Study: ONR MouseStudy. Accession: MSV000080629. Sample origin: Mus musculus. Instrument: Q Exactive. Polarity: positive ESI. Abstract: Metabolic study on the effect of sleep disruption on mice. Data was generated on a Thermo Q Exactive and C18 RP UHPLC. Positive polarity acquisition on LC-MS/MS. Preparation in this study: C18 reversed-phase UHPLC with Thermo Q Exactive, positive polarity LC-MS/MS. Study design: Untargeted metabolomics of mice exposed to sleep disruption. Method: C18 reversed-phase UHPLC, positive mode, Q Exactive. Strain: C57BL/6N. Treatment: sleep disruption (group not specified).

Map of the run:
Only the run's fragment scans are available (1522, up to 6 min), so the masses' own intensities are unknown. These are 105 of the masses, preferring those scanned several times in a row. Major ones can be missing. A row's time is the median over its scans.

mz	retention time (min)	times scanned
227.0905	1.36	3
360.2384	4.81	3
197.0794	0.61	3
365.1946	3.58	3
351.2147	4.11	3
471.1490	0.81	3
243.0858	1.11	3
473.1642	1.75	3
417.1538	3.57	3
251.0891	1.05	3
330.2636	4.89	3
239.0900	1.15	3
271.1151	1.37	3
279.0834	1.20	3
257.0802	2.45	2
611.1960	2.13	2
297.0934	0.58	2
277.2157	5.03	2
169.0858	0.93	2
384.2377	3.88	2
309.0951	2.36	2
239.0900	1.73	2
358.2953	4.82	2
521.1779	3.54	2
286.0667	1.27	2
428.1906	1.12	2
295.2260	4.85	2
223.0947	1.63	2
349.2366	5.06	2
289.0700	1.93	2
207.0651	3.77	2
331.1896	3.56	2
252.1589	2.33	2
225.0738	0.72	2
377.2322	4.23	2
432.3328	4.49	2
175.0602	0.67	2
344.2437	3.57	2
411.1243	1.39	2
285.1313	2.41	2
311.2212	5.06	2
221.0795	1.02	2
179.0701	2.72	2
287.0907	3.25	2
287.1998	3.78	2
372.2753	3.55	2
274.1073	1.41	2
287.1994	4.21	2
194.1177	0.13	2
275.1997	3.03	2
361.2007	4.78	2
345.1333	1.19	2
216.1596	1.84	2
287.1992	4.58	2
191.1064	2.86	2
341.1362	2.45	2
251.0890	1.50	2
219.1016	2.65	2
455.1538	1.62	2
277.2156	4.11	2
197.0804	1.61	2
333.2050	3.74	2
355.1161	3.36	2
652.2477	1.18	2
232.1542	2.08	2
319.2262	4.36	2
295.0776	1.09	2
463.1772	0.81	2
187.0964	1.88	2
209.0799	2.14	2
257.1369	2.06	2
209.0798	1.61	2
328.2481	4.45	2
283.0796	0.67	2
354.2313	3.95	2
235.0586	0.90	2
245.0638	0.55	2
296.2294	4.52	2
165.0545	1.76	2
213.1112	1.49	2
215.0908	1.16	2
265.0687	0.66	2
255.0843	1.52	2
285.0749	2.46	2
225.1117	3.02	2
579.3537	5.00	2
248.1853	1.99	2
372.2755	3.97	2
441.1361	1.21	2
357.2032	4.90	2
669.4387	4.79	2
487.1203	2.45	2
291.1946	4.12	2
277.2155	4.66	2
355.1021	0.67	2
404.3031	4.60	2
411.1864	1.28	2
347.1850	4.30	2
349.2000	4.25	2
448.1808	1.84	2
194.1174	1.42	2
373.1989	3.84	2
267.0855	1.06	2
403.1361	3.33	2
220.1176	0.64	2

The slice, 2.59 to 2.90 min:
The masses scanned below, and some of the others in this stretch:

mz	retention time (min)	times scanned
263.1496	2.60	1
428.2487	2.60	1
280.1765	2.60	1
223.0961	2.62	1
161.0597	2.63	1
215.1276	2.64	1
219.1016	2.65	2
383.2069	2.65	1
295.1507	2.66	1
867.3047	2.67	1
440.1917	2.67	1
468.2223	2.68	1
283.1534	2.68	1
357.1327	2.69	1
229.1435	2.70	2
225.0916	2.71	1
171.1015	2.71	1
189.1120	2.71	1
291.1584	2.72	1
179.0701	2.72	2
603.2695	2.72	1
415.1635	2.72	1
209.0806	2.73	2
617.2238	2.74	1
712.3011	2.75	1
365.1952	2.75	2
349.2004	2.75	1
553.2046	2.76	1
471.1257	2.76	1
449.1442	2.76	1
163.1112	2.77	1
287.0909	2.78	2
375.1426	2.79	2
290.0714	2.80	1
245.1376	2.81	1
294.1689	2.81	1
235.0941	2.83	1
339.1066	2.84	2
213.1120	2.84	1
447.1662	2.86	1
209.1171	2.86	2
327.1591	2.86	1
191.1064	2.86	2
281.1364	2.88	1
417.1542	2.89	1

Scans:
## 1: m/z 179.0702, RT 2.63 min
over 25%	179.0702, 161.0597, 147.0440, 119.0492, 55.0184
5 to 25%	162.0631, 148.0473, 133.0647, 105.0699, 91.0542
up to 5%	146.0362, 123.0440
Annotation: C10H10O3, seen as [M+H]+. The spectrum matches Coniferyl aldehyde, O(C)c1cc(C=CC=O)ccc1O (MSI level 2).
Assigned peaks:
- 55.0184 C3H3O+
- 91.0542 C7H7+ benzyl/tropylium
- 105.0699 C8H9+
- 119.0492 C8H7O+
- 123.0440 C7H7O2+ (piece *c1ccc(O)c(OC)c1)
- 133.0647 C9H9O+
- 147.0440 C9H7O2+ coumaroyl acylium
- 161.0597 C10H9O2+
- 179.0702 precursor

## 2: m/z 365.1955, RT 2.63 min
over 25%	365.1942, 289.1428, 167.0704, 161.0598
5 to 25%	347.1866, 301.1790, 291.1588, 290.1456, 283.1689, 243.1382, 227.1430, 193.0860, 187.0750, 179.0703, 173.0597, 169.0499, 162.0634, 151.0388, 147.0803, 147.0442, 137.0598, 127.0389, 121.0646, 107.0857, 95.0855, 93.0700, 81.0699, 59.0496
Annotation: The ion is C20H29O6+.
Assigned peaks:
- 59.0496 C3H7O+
- 81.0699 C6H9+
- 93.0700 C7H9+
- 95.0855 C7H11+
- 107.0857 C8H11+
- 121.0646 C8H9O+
- 127.0389 C6H7O3+
- 137.0598 C8H9O2+
- 147.0442 C9H7O2+
- 147.0803 C10H11O+
- 151.0388 C8H7O3+
- 161.0598 C10H9O2+
- 167.0704 C9H11O3+
- 169.0499 C8H9O4+
- 173.0597 C11H9O2+
- 179.0703 C10H11O3+
- 187.0750 C12H11O2+
- 193.0860 C11H13O3+
- 227.1430 C16H19O+
- 243.1382 C16H19O2+
- 283.1689 C19H23O2+
- 289.1428 C17H21O4+
- 291.1588 C17H23O4+
- 301.1790 C19H25O3+
- 347.1866 C20H27O5+
- 365.1942 precursor

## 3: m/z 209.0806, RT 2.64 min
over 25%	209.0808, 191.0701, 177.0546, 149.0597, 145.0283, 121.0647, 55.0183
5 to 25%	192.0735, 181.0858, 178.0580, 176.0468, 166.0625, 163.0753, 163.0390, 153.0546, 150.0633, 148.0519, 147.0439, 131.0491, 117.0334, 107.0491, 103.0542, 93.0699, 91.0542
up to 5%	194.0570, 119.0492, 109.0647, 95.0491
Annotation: [M+H]+, C11H12O4, COc1cc(C=CC=O)cc(OC)c1O, Sinapaldehyde [level 2].
Assigned peaks:
- 55.0183 C3H3O+
- 91.0542 C7H7+ benzyl/tropylium
- 93.0699 C7H9+
- 103.0542 C8H7+
- 107.0491 C7H7O+
- 117.0334 C8H5O+
- 119.0492 C8H7O+
- 121.0647 C8H9O+
- 131.0491 C9H7O+
- 145.0283 C9H5O2+
- 147.0439 C9H7O2+ coumaroyl acylium
- 149.0597 C9H9O2+
- 153.0546 C8H9O3+ (piece *c1cc(OC)c(O)c(OC)c1)
- 177.0546 C10H9O3+ feruloyl acylium
- 191.0701 C11H11O3+
- 209.0808 precursor

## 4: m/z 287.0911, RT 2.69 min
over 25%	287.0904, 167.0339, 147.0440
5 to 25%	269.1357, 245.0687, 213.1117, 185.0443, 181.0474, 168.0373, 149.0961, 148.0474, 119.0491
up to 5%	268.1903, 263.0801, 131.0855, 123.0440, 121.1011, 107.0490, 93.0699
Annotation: [M+H]+ of C16H14O5. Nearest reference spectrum Sakuranetin, COc1cc(O)c2c(c1)OC(c1ccc(O)cc1)CC2=O; the fit is partial, so an isomer is as likely.
Assigned peaks:
- 107.0490 C7H7O+
- 119.0491 C8H7O+
- 123.0440 C7H7O2+
- 147.0440 C9H7O2+
- 167.0339 C8H7O4+
- 287.0904 precursor

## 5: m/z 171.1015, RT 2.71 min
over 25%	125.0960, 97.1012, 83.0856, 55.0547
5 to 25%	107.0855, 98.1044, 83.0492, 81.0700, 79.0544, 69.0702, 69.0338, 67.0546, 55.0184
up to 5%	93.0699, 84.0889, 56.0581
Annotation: The ion is C9H15O3+.
Assigned peaks:
- 55.0184 C3H3O+
- 55.0547 C4H7+
- 67.0546 C5H7+
- 69.0338 C4H5O+
- 69.0702 C5H9+
- 79.0544 C6H7+
- 81.0700 C6H9+
- 83.0492 C5H7O+
- 83.0856 C6H11+
- 93.0699 C7H9+
- 97.1012 C7H13+
- 107.0855 C8H11+
- 125.0960 C8H13O+

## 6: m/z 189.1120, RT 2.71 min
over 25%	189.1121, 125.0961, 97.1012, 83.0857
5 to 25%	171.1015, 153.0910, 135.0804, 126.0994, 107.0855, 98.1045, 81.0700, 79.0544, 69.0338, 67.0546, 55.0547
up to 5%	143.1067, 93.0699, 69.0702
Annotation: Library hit: Azelaic acid; C9H16O4; [M+H]+; O=C(O)CCCCCCCC(=O)O. Lipid shorthand: FA 9:1;O2.
Assigned peaks:
- 55.0547 C4H7+
- 67.0546 C5H7+
- 69.0338 C4H5O+
- 69.0702 C5H9+
- 79.0544 C6H7+
- 81.0700 C6H9+
- 83.0857 C6H11+
- 93.0699 C7H9+
- 97.1012 C7H13+
- 107.0855 C8H11+
- 125.0961 C8H13O+
- 135.0804 C9H11O+
- 143.1067 C8H15O2+
- 153.0910 C9H13O2+
- 171.1015 C9H15O3+
- 189.1121 precursor

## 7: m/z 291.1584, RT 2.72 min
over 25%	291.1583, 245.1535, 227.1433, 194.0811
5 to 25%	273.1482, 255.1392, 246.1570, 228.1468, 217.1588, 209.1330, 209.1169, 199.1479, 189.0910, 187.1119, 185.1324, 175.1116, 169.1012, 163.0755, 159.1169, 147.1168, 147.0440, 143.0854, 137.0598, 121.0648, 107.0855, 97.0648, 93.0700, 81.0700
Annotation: The ion is C17H23O4+.
Assigned peaks:
- 81.0700 C6H9+
- 93.0700 C7H9+
- 97.0648 C6H9O+
- 107.0855 C8H11+
- 121.0648 C8H9O+
- 137.0598 C8H9O2+
- 143.0854 C11H11+
- 147.0440 C9H7O2+
- 147.1168 C11H15+
- 159.1169 C12H15+
- 163.0755 C10H11O2+
- 169.1012 C13H13+
- 175.1116 C12H15O+
- 185.1324 C14H17+
- 187.1119 C13H15O+
- 189.0910 C12H13O2+
- 199.1479 C15H19+
- 209.1169 C12H17O3+
- 209.1330 C16H17+
- 217.1588 C15H21O+
- 227.1433 C16H19O+
- 245.1535 C16H21O2+
- 255.1392 C17H19O2+
- 273.1482 C17H21O3+
- 291.1583 precursor

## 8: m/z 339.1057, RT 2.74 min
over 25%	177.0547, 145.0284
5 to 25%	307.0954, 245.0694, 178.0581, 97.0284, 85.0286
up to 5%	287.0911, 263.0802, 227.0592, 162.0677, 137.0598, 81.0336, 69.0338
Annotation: The ion is C16H19O8+.
Assigned peaks:
- 69.0338 C4H5O+
- 85.0286 C4H5O2+
- 97.0284 C5H5O2+
- 137.0598 C8H9O2+
- 145.0284 C9H5O2+
- 177.0547 C10H9O3+

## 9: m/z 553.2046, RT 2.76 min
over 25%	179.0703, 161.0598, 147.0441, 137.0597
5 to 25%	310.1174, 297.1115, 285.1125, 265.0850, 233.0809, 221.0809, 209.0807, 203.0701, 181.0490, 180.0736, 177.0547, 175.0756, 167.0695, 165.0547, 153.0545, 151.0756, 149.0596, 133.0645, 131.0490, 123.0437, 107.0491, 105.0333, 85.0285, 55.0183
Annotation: The ion is C30H33O10+.
Assigned peaks:
- 55.0183 C3H3O+
- 85.0285 C4H5O2+
- 105.0333 C7H5O+
- 107.0491 C7H7O+
- 123.0437 C7H7O2+
- 131.0490 C9H7O+
- 133.0645 C9H9O+
- 137.0597 C8H9O2+
- 147.0441 C9H7O2+
- 149.0596 C9H9O2+
- 151.0756 C9H11O2+
- 153.0545 C8H9O3+
- 161.0598 C10H9O2+
- 165.0547 C9H9O3+
- 167.0695 C9H11O3+
- 175.0756 C11H11O2+
- 177.0547 C10H9O3+
- 179.0703 C10H11O3+
- 181.0490 C9H9O4+
- 203.0701 C12H11O3+
- 209.0807 C11H13O4+
- 221.0809 C12H13O4+
- 233.0809 C13H13O4+
- 265.0850 C17H13O3+
- 285.1125 C17H17O4+
- 297.1115 C18H17O4+

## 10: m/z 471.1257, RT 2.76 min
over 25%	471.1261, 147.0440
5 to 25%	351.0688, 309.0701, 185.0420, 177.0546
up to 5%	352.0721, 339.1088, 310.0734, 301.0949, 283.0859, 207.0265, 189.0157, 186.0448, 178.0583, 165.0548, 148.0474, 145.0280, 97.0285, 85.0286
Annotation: Likely formula C22H24O10 ([M+Na]+, ion C22H24NaO10+). Likely class: Flavonoids.
Assigned peaks:
- 85.0286 C4H5O2+
- 97.0285 C5H5O2+
- 147.0440 C9H7O2+
- 177.0546 C10H9O3+
- 185.0420 C6H10NaO5+
- 189.0157 C8H6NaO4+
- 207.0265 C8H8NaO5+
- 339.1088 C16H19O8+
- 351.0688 C14H16NaO9+
- 471.1261 precursor

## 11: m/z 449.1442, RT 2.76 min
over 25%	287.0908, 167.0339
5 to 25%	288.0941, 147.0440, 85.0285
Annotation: Comes out with scan 10, and the two masses fit one molecule, C22H24O10, as [M+Na]+ there and [M+H]+ here. So this ion is probably C22H25O10+.
Assigned peaks:
- 85.0285 C4H5O2+
- 147.0440 C9H7O2+
- 167.0339 C8H7O4+
- 287.0908 C16H15O5+
Structure candidates for C22H24O10 [M+H]+, most likely first:
- Sakuranin, COc1cc2c(c(OC3OC(CO)C(O)C(O)C3O)c1)C(=O)CC(c1ccc(O)cc1)O2, p=0.35
- COc1cc(O)c2c(c1)OC(c1ccc(OC3OC(CO)C(O)C(O)C3O)cc1)CC2=O, p=0.12
- not listed, p=0.53

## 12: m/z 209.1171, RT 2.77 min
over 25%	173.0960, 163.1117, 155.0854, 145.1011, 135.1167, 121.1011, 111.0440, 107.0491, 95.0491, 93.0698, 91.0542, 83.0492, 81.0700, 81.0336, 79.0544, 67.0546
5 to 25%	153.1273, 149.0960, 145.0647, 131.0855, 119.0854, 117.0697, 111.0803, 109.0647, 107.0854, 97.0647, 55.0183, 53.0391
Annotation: The ion is C12H17O3+.
Assigned peaks:
- 53.0391 C4H5+
- 55.0183 C3H3O+
- 67.0546 C5H7+
- 79.0544 C6H7+
- 81.0336 C5H5O+
- 81.0700 C6H9+
- 83.0492 C5H7O+
- 91.0542 C7H7+
- 93.0698 C7H9+
- 95.0491 C6H7O+
- 97.0647 C6H9O+
- 107.0491 C7H7O+
- 107.0854 C8H11+
- 109.0647 C7H9O+
- 111.0440 C6H7O2+
- 111.0803 C7H11O+
- 117.0697 C9H9+
- 119.0854 C9H11+
- 121.1011 C9H13+
- 131.0855 C10H11+
- 135.1167 C10H15+
- 145.0647 C10H9O+
- 145.1011 C11H13+
- 149.0960 C10H13O+
- 153.1273 C10H17O+
- 155.0854 C12H11+
- 163.1117 C11H15O+
- 173.0960 C12H13O+

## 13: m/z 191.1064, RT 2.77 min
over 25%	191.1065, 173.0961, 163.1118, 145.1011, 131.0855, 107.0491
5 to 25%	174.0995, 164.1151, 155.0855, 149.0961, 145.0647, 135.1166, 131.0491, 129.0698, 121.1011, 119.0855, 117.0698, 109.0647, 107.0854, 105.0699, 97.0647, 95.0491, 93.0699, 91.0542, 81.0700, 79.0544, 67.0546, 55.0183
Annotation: The ion is C12H15O2+.
Assigned peaks:
- 55.0183 C3H3O+
- 67.0546 C5H7+
- 79.0544 C6H7+
- 81.0700 C6H9+
- 91.0542 C7H7+
- 93.0699 C7H9+
- 95.0491 C6H7O+
- 97.0647 C6H9O+
- 105.0699 C8H9+
- 107.0491 C7H7O+
- 107.0854 C8H11+
- 109.0647 C7H9O+
- 117.0698 C9H9+
- 119.0855 C9H11+
- 121.1011 C9H13+
- 129.0698 C10H9+
- 131.0491 C9H7O+
- 131.0855 C10H11+
- 135.1166 C10H15+
- 145.0647 C10H9O+
- 145.1011 C11H13+
- 149.0961 C10H13O+
- 155.0855 C12H11+
- 163.1118 C11H15O+
- 173.0961 C12H13O+
- 191.1065 precursor

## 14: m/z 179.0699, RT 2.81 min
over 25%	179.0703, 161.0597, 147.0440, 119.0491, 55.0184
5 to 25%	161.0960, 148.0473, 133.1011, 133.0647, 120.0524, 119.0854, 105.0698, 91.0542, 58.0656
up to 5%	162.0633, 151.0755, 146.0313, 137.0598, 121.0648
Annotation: The ion is C10H11O3+.
Assigned peaks:
- 55.0184 C3H3O+
- 91.0542 C7H7+
- 105.0698 C8H9+
- 119.0491 C8H7O+
- 133.0647 C9H9O+
- 137.0598 C8H9O2+
- 147.0440 C9H7O2+
- 161.0597 C10H9O2+
- 179.0703 precursor

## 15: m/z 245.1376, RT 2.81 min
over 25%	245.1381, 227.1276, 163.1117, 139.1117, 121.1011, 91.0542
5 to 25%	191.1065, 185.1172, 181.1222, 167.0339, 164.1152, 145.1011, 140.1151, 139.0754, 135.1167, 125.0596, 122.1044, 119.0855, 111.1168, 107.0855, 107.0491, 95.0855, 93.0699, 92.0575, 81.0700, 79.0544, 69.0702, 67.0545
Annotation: Likely formula C12H20O5 ([M+H]+, ion C12H21O5+).
Assigned peaks:
- 67.0545 C5H7+
- 69.0702 C5H9+
- 79.0544 C6H7+
- 81.0700 C6H9+
- 91.0542 C7H7+
- 93.0699 C7H9+
- 95.0855 C7H11+
- 107.0491 C7H7O+
- 107.0855 C8H11+
- 111.1168 C8H15+
- 119.0855 C9H11+
- 121.1011 C9H13+
- 125.0596 C7H9O2+
- 135.1167 C10H15+
- 139.0754 C8H11O2+
- 139.1117 C9H15O+
- 145.1011 C11H13+
- 163.1117 C11H15O+
- 181.1222 C11H17O2+
- 185.1172 C10H17O3+
- 191.1065 C12H15O2+
- 227.1276 C12H19O4+
- 245.1381 precursor
Structure candidates for C12H20O5 [M+H]+, most likely first:
- Pandangolide 1a, CC1CCCCCC(O)C(=O)C(O)CC(=O)O1, p=0.09
- 6-[5-(carboxymethyl)oxolan-2-yl]hexanoic acid, O=C(O)CCCCCC1CCC(CC(=O)O)O1, p=0.05
- O=C(O)CCCCCCCC1OC(=O)CC1O, p=0.03
- not listed, p=0.83

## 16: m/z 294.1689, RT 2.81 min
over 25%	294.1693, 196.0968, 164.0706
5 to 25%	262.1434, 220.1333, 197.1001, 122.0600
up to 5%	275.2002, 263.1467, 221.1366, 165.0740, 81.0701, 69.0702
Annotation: Best ion formula, uncertain: C16H24NO4+.
Assigned peaks:
- 122.0600 C7H8NO+
- 164.0706 C9H10NO2+
- 196.0968 C10H14NO3+
- 220.1333 C13H18NO2+
- 262.1434 C15H20NO3+
- 294.1693 precursor

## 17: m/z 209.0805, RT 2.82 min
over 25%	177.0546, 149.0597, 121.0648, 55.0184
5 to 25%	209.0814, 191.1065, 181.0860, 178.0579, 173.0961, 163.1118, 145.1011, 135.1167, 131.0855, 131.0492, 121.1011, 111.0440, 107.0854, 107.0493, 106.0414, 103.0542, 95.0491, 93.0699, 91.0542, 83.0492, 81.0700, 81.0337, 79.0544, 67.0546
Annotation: The ion is C11H13O4+.
Assigned peaks:
- 55.0184 C3H3O+
- 67.0546 C5H7+
- 79.0544 C6H7+
- 81.0337 C5H5O+
- 81.0700 C6H9+
- 83.0492 C5H7O+
- 91.0542 C7H7+
- 93.0699 C7H9+
- 95.0491 C6H7O+
- 103.0542 C8H7+
- 106.0414 C7H6O+•
- 107.0493 C7H7O+
- 107.0854 C8H11+
- 111.0440 C6H7O2+
- 121.0648 C8H9O+
- 121.1011 C9H13+
- 131.0492 C9H7O+
- 131.0855 C10H11+
- 149.0597 C9H9O2+
- 177.0546 C10H9O3+
- 181.0860 C10H13O3+
- 209.0814 precursor

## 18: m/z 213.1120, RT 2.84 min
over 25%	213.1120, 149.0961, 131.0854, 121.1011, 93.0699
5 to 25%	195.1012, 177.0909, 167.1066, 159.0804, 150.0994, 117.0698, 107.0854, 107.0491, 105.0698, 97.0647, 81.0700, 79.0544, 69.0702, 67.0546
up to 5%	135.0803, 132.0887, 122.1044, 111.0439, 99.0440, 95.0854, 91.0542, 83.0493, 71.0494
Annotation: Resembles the [M+H]+ spectrum of FA 12:2;O2 (m/z 229.1434); the precursor differs by -CH4. Formula C11H16O4, [M+H]+. The link is tentative.
Assigned peaks:
- 67.0546 C5H7+
- 69.0702 C5H9+
- 71.0494 C4H7O+
- 79.0544 C6H7+
- 81.0700 C6H9+
- 83.0493 C5H7O+
- 91.0542 C7H7+
- 93.0699 C7H9+
- 95.0854 C7H11+
- 97.0647 C6H9O+
- 105.0698 C8H9+
- 107.0491 C7H7O+
- 107.0854 C8H11+
- 111.0439 C6H7O2+
- 117.0698 C9H9+
- 121.1011 C9H13+
- 131.0854 C10H11+
- 149.0961 C10H13O+
- 159.0804 C11H11O+
- 167.1066 C10H15O2+
- 177.0909 C11H13O2+
- 213.1120 precursor

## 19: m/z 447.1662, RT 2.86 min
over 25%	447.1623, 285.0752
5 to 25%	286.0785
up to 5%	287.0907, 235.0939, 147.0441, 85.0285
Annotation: Candidate ion formulas, none certain: C24H23N4O5+ 0.28.

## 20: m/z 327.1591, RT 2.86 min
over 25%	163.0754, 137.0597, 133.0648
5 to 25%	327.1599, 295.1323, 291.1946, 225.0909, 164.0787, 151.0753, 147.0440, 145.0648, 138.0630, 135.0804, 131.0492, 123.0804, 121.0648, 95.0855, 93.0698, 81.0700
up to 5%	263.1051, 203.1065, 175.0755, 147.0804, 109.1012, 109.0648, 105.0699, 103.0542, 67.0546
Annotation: The ion is C20H23O4+.
Assigned peaks:
- 67.0546 C5H7+
- 81.0700 C6H9+
- 93.0698 C7H9+
- 95.0855 C7H11+
- 103.0542 C8H7+
- 105.0699 C8H9+
- 109.1012 C8H13+
- 121.0648 C8H9O+
- 123.0804 C8H11O+
- 131.0492 C9H7O+
- 133.0648 C9H9O+
- 135.0804 C9H11O+
- 137.0597 C8H9O2+
- 145.0648 C10H9O+
- 147.0440 C9H7O2+
- 147.0804 C10H11O+
- 151.0753 C9H11O2+
- 163.0754 C10H11O2+
- 175.0755 C11H11O2+
- 203.1065 C13H15O2+
- 225.0909 C15H13O2+
- 263.1051 C18H15O2+
- 295.1323 C19H19O3+
- 327.1599 precursor

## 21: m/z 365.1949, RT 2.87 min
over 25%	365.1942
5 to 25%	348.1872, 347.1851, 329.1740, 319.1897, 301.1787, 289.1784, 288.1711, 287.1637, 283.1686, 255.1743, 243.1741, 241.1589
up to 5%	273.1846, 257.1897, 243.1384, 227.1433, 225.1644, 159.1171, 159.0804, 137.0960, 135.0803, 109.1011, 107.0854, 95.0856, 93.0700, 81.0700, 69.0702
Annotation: The ion is C20H29O6+.
Assigned peaks:
- 69.0702 C5H9+
- 81.0700 C6H9+
- 93.0700 C7H9+
- 95.0856 C7H11+
- 107.0854 C8H11+
- 109.1011 C8H13+
- 135.0803 C9H11O+
- 137.0960 C9H13O+
- 159.0804 C11H11O+
- 159.1171 C12H15+
- 225.1644 C17H21+
- 227.1433 C16H19O+
- 241.1589 C17H21O+
- 243.1384 C16H19O2+
- 243.1741 C17H23O+
- 255.1743 C18H23O+
- 257.1897 C18H25O+
- 273.1846 C18H25O2+
- 283.1686 C19H23O2+
- 287.1637 C18H23O3+
- 288.1711 C18H24O3+•
- 289.1784 C18H25O3+
- 301.1787 C19H25O3+
- 319.1897 C19H27O4+
- 329.1740 C20H25O4+
- 347.1851 C20H27O5+
- 365.1942 precursor

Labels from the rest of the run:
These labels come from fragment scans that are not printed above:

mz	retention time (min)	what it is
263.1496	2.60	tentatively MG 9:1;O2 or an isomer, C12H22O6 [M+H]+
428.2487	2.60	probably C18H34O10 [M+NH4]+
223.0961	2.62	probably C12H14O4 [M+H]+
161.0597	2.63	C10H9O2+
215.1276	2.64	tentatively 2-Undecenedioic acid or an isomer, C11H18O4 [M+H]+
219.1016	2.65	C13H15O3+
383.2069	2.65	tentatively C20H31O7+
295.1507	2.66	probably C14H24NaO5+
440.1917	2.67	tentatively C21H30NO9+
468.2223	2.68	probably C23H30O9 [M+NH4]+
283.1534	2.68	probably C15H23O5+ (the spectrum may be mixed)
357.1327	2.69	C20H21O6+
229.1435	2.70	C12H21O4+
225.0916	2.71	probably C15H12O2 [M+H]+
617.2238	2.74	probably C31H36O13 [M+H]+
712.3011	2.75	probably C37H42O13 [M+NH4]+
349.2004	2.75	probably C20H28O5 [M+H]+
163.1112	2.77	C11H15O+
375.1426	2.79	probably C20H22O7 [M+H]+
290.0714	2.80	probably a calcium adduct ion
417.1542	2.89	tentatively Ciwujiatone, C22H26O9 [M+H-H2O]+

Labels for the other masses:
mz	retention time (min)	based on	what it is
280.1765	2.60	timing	probably [M+NH4]+ of the molecule that gives 263.1496 (tentatively MG 9:1;O2 or an isomer)
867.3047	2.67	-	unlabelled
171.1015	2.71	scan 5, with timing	probably [M+H-H2O]+ of the molecule that gives 189.1120 (putatively Azelaic acid)
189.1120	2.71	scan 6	putatively Azelaic acid, C9H16O4 [M+H]+
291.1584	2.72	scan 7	C17H23O4+
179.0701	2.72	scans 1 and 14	putatively Coniferyl aldehyde, C10H10O3 [M+H]+
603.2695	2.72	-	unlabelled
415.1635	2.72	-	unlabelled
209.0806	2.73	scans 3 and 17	putatively Sinapaldehyde, C11H12O4 [M+H]+
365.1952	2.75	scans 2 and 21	C20H29O6+
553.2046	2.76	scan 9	C30H33O10+
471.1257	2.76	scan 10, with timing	probably [M+Na]+ of the molecule that gives 449.1442 (C22H24O10)
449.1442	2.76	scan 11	probably C22H24O10 [M+H]+
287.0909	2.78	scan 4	tentatively Sakuranetin or an isomer, C16H14O5 [M+H]+
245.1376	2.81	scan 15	probably C12H20O5 [M+H]+
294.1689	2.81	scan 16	tentatively C16H24NO4+
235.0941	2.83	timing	probably [M+Na]+ of the molecule that gives 213.1120 (C11H16O4)
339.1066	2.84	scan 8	C16H19O8+
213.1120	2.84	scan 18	probably C11H16O4 [M+H]+
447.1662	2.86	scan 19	unlabelled
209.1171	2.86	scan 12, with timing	probably [M+H-2H2O]+ of the molecule that gives 245.1376 (C12H20O5)
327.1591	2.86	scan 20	C20H23O4+
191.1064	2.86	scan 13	C12H15O2+
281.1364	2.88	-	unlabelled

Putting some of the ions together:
- At 2.60 min, 2 masses probably come from one molecule, tentatively MG 9:1;O2 or an isomer (C12H22O6): 263.1496 [M+H]+ and 280.1765 [M+NH4]+.
- At 2.71 min, 2 masses probably come from one molecule, putatively Azelaic acid (C9H16O4): 189.1120 [M+H]+ and 171.1015 [M+H-H2O]+.
- At 2.76 min, 2 masses probably come from one molecule, C22H24O10: 449.1442 [M+H]+ and 471.1257 [M+Na]+.
- At 2.81 min, 2 masses probably come from one molecule, C12H20O5: 245.1376 [M+H]+ and 209.1171 [M+H-2H2O]+.
- At 2.84 min, 2 masses probably come from one molecule, C11H16O4: 213.1120 [M+H]+ and 235.0941 [M+Na]+.